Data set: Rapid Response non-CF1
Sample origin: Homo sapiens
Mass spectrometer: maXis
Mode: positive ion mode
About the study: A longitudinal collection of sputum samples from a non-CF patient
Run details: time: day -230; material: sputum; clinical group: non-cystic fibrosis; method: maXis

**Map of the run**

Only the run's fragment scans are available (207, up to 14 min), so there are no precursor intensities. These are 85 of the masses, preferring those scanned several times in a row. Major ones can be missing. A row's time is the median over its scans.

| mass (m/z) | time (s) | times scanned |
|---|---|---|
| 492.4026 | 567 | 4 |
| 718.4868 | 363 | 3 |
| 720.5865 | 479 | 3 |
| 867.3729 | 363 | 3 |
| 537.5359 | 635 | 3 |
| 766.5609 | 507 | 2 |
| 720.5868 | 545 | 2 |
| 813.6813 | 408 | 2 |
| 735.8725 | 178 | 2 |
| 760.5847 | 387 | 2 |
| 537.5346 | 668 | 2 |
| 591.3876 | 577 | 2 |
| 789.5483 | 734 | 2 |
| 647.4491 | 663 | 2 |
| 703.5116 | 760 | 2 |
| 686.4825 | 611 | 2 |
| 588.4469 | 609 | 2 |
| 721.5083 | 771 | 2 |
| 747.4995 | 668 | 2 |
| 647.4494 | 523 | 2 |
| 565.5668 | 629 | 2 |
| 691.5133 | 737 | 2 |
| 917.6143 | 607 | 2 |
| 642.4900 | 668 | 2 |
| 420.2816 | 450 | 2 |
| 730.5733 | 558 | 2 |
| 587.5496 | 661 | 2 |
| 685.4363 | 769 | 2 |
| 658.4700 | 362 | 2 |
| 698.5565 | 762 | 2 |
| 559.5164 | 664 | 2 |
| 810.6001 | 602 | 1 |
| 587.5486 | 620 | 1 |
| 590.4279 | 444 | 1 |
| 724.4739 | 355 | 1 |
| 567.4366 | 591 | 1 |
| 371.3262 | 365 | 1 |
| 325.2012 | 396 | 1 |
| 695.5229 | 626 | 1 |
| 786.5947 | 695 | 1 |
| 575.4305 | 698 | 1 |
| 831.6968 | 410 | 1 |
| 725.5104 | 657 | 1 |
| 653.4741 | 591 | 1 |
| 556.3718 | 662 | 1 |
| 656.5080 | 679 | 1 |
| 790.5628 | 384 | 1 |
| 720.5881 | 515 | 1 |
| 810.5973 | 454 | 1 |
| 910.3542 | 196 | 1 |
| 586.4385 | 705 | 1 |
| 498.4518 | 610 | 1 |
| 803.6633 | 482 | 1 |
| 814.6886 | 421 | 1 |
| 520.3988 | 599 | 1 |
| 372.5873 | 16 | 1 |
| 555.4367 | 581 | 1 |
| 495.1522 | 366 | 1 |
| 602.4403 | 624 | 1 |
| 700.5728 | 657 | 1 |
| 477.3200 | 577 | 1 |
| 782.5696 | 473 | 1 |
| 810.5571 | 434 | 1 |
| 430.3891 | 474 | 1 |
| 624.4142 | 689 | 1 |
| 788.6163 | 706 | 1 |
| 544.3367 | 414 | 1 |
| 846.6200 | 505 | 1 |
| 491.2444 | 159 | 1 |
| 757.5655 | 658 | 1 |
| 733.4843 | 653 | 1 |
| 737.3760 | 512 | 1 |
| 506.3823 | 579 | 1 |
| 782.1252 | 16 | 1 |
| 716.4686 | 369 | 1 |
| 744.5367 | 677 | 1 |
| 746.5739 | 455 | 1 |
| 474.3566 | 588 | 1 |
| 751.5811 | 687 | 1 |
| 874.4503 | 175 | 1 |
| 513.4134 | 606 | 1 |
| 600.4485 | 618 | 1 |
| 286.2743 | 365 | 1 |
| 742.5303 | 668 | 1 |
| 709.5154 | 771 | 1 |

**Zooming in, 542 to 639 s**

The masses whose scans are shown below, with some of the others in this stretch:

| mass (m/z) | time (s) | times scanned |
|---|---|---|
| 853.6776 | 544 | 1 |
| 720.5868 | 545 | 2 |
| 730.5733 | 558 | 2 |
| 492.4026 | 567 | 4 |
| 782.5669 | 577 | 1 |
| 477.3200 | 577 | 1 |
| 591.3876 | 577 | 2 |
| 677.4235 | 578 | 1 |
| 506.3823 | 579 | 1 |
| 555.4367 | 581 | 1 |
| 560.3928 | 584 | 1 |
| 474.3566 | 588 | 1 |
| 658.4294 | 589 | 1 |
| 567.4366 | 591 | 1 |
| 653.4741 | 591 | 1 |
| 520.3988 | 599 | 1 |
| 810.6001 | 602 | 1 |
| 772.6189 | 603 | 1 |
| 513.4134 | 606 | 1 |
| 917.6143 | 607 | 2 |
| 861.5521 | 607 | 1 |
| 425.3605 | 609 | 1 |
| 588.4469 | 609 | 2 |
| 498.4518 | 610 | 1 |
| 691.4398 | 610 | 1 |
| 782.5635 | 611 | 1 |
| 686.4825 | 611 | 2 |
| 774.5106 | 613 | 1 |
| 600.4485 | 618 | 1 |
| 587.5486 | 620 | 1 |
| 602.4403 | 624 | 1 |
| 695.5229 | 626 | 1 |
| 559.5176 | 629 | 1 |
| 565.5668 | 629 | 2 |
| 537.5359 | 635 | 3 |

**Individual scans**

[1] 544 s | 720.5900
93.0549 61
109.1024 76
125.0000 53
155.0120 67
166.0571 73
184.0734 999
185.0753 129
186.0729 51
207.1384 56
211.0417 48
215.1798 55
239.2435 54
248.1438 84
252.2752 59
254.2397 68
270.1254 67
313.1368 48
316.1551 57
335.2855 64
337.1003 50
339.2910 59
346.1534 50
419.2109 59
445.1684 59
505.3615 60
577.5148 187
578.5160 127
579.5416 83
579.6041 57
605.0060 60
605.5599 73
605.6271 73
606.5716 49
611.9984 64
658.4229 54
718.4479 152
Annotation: C40H83NO7P+; most likely C40H82NO7P as [M+H]+. No structure assigned.
Annotated peaks:
93.0549 = C3H9O3+
125.0000 = C2H6O4P+
207.1384 = C13H19O2+
215.1798 = C16H23+
270.1254 = C13H21NO3P+
505.3615 = C27H54O6P+
577.5148 = C37H69O4+
579.6041 = C39H79O2+
605.5599 = C36H78O4P+

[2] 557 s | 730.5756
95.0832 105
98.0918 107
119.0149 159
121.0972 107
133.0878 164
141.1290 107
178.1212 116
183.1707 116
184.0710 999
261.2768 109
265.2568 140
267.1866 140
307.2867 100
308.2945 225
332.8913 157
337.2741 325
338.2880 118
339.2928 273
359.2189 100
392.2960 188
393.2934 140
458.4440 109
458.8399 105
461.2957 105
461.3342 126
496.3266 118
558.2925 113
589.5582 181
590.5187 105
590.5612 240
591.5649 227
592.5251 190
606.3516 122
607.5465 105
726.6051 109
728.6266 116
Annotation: Best ion formula, uncertain: C41H81NO7P+.

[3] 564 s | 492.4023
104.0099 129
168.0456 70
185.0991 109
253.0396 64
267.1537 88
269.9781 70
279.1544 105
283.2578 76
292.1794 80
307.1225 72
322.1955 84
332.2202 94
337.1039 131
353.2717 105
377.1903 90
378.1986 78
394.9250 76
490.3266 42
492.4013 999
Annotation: Best ion formula, uncertain: C28H55NNaO4+. This ion alone may not settle the call.

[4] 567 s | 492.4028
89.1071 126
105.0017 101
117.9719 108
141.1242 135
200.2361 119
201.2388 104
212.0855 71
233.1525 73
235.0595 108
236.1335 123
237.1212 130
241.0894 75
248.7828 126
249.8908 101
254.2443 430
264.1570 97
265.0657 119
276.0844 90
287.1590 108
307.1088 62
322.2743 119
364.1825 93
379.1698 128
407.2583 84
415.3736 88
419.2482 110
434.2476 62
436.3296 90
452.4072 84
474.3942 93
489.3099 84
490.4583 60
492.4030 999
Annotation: Best ion formula, uncertain: C28H55NNaO4+. This ion alone may not settle the call. Much of the strong signal is not assigned to this ion.

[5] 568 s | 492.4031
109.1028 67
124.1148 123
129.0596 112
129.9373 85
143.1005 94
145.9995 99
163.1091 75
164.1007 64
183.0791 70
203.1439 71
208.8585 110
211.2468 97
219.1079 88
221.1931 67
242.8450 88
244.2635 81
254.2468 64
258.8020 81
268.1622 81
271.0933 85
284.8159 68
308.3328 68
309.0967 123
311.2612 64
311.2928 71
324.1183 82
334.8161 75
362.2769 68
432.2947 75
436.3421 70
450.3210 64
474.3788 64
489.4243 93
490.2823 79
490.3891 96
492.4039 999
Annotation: Best ion formula, uncertain: C28H55NNaO4+. This ion alone may not settle the call.

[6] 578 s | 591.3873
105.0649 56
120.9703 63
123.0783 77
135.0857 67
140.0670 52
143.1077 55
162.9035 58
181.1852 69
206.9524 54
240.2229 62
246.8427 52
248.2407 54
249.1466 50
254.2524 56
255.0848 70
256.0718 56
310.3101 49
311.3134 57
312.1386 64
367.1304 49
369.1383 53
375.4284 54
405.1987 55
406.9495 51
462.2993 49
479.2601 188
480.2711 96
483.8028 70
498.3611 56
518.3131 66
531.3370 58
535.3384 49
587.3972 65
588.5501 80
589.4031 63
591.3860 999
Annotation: Best ion formula, uncertain: C32H56NaO8+.

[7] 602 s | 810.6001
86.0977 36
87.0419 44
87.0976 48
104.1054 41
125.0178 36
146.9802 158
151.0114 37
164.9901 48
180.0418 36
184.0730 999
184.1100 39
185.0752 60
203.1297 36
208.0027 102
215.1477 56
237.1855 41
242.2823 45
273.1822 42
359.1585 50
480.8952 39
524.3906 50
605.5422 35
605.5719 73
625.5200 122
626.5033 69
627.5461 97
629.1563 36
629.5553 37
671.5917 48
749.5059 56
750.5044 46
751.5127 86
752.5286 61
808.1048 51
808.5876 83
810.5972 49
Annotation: Likely the lipid PC 38:4 (C46H84NO8P, [M+H]+).
Annotated peaks:
237.1855 = C15H25O2+
625.5200 = C41H69O4+
810.5972 = precursor

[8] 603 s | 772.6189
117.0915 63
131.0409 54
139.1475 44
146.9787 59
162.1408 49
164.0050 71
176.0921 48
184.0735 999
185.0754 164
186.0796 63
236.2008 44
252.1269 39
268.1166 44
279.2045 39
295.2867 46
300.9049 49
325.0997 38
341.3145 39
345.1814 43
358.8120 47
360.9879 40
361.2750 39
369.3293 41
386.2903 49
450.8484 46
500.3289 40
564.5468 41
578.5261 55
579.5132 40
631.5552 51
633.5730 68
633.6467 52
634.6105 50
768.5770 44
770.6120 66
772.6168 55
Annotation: Likely the lipid PC O-36:2 (C44H86NO7P, [M+H]+).
Annotated peaks:
117.0915 = C6H13O2+
139.1475 = C10H19+
176.0921 = C7H14NO4+
236.2008 = C15H26NO+
345.1814 = C17H30O5P+
578.5261 = C33H73NO4P+
634.6105 = C41H80NO3+

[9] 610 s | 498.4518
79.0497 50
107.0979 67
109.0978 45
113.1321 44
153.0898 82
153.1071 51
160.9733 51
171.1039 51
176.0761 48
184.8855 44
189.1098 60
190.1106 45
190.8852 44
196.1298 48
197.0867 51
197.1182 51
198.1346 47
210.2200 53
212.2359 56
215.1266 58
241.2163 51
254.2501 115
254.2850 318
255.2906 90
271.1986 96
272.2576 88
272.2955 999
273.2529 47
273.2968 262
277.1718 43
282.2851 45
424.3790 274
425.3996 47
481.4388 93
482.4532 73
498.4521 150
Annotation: Best ion formula, uncertain: C30H60NO4+.
Annotated peaks:
113.1321 = C8H17+
153.0898 = C9H13O2+
212.2359 = C14H30N+
215.1266 = C11H19O4+
241.2163 = C15H29O2+
254.2850 = C17H36N+
272.2576 = C16H34NO2+
272.2955 = C17H38NO+
424.3790 = C26H50NO3+
425.3996 = C27H53O3+
498.4521 = precursor

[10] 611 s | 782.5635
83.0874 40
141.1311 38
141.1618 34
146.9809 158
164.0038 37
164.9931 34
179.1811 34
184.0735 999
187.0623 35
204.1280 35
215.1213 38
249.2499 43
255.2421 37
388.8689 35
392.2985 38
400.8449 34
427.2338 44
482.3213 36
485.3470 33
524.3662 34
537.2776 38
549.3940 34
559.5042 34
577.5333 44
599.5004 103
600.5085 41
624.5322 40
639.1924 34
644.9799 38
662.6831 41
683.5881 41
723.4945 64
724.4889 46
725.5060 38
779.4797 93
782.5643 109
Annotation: Likely the lipid PC 36:4 (C44H80NO8P, [M+H]+).
Annotated peaks:
599.5004 = C39H67O4+
600.5085 = C35H71NO4P+
723.4945 = C41H72O8P+
724.4889 = C40H71NO8P+
782.5643 = precursor

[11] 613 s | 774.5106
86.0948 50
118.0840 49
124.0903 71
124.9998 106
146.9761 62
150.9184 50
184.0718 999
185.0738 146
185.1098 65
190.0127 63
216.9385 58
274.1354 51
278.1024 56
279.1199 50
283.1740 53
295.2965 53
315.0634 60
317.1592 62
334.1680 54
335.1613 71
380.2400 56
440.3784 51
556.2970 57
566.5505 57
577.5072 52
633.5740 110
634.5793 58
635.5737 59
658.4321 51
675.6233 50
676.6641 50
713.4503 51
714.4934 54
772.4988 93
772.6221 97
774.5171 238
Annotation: Best ion formula, uncertain: C44H73NO8P+.
Annotated peaks:
124.9998 = C2H6O4P+
278.1024 = C14H16NO5+
335.1613 = C15H28O6P+
713.4503 = C42H66O7P+

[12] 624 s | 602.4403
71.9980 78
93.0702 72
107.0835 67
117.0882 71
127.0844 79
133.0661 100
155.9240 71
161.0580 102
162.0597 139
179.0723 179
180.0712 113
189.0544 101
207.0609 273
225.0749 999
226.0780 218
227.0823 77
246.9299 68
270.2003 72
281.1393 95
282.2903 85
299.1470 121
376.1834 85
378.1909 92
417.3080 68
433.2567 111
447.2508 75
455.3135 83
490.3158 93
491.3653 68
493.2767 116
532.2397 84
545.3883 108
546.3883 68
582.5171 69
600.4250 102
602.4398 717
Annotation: Best ion formula, uncertain: C36H60NO6+.
Annotated peaks:
93.0702 = C7H9+
179.0723 = C13H9N+•
189.0544 = C11H9O3+
225.0749 = C11H13O5+
281.1393 = C15H21O5+
299.1470 = C15H23O6+
378.1909 = C20H28NO6+
433.2567 = C25H37O6+
455.3135 = C29H43O4+
490.3158 = C28H44NO6+
602.4398 = precursor

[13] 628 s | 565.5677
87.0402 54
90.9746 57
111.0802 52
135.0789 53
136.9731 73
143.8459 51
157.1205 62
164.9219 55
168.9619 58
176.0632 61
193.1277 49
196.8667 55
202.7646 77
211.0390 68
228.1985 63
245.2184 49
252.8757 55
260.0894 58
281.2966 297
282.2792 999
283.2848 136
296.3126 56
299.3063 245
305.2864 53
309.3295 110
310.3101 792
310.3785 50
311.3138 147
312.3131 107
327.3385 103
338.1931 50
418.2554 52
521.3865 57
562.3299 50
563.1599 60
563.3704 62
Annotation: Tentatively N-[2-(hexadecanoylamino)ethyl]octadecanamide, CCCCCCCCCCCCCCCCCC(=O)NCCNC(=O)CCCCCCCCCCCCCCC or a related isomer (C36H72N2O2, [M+H]+).
Annotated peaks:
111.0802 = C7H11O+
282.2792 = C18H36NO+
299.3063 = C18H39N2O+
310.3101 = C20H40NO+
327.3385 = C20H43N2O+

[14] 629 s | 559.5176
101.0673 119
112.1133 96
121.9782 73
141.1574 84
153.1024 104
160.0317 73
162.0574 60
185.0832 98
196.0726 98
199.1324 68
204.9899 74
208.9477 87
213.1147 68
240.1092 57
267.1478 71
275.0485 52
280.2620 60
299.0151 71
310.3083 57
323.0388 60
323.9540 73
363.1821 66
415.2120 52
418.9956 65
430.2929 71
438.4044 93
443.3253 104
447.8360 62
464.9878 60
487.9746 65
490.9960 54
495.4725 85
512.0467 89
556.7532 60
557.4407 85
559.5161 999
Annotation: The ion is C34H68N2NaO2+. This ion alone may not settle the call.

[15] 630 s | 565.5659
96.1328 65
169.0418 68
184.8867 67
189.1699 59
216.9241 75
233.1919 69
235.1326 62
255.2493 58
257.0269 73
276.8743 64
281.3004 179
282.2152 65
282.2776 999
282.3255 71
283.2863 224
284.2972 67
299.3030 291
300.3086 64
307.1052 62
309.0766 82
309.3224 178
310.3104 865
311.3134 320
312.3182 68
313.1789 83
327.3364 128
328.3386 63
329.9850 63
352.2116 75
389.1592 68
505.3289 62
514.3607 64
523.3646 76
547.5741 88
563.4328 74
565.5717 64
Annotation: Tentatively N-[2-(hexadecanoylamino)ethyl]octadecanamide, CCCCCCCCCCCCCCCCCC(=O)NCCNC(=O)CCCCCCCCCCCCCCC or a related isomer (C36H72N2O2, [M+H]+). A better scan would help confirm this.
Annotated peaks:
282.2776 = C18H36NO+
310.3104 = C20H40NO+
327.3364 = C20H43N2O+
565.5717 = precursor

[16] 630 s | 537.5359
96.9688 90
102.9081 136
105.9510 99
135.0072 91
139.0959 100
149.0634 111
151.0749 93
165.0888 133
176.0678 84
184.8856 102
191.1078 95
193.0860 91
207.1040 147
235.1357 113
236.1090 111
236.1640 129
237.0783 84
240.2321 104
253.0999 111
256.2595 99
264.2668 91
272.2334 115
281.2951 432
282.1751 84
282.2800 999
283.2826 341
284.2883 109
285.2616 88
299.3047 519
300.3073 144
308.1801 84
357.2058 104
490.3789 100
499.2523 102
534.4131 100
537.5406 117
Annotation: Best ion formula, uncertain: C34H69N2O2+. A better scan would help confirm this.

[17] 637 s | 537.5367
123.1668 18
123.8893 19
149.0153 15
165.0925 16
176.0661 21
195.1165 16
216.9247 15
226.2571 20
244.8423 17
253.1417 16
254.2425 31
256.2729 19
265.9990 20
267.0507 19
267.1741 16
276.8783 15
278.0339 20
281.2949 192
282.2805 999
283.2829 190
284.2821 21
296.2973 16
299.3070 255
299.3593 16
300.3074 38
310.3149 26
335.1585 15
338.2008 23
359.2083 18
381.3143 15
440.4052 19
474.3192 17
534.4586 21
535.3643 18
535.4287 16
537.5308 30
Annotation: The ion is C34H69N2O2+.

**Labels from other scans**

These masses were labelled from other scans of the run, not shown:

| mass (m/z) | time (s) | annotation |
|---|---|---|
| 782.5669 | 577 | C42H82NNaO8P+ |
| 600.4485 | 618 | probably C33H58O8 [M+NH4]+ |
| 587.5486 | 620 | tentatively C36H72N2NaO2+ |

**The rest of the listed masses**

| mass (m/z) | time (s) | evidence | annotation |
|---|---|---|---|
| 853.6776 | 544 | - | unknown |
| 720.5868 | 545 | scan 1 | probably C40H82NO7P [M+H]+ |
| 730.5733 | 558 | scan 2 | tentatively C41H81NO7P+ |
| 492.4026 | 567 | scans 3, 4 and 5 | tentatively C28H55NNaO4+ |
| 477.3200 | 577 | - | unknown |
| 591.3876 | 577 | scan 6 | tentatively C32H56NaO8+ |
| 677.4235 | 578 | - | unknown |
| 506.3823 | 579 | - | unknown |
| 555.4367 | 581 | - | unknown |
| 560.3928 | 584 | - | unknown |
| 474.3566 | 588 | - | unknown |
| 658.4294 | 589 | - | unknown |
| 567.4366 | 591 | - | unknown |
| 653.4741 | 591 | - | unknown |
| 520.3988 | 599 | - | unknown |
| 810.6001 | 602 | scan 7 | likely PC 38:4, C46H84NO8P [M+H]+ |
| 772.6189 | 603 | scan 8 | likely PC O-36:2, C44H86NO7P [M+H]+ |
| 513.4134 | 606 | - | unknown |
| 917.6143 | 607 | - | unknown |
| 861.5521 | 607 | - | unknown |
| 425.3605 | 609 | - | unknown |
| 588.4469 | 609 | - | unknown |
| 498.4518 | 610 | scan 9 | tentatively C30H60NO4+ |
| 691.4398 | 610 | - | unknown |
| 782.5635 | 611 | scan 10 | likely PC 36:4, C44H80NO8P [M+H]+ |
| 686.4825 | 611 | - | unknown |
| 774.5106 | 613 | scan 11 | tentatively C44H73NO8P+ |
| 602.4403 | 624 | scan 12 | tentatively C36H60NO6+ |
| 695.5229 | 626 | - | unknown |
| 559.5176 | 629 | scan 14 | probably C34H68N2NaO2+ |
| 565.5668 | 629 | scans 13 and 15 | tentatively N-[2-(hexadecanoylamino)ethyl]octadecanamide or an isomer, C36H72N2O2 [M+H]+, usually a lab contaminant |
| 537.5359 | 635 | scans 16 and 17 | tentatively C34H69N2O2+ |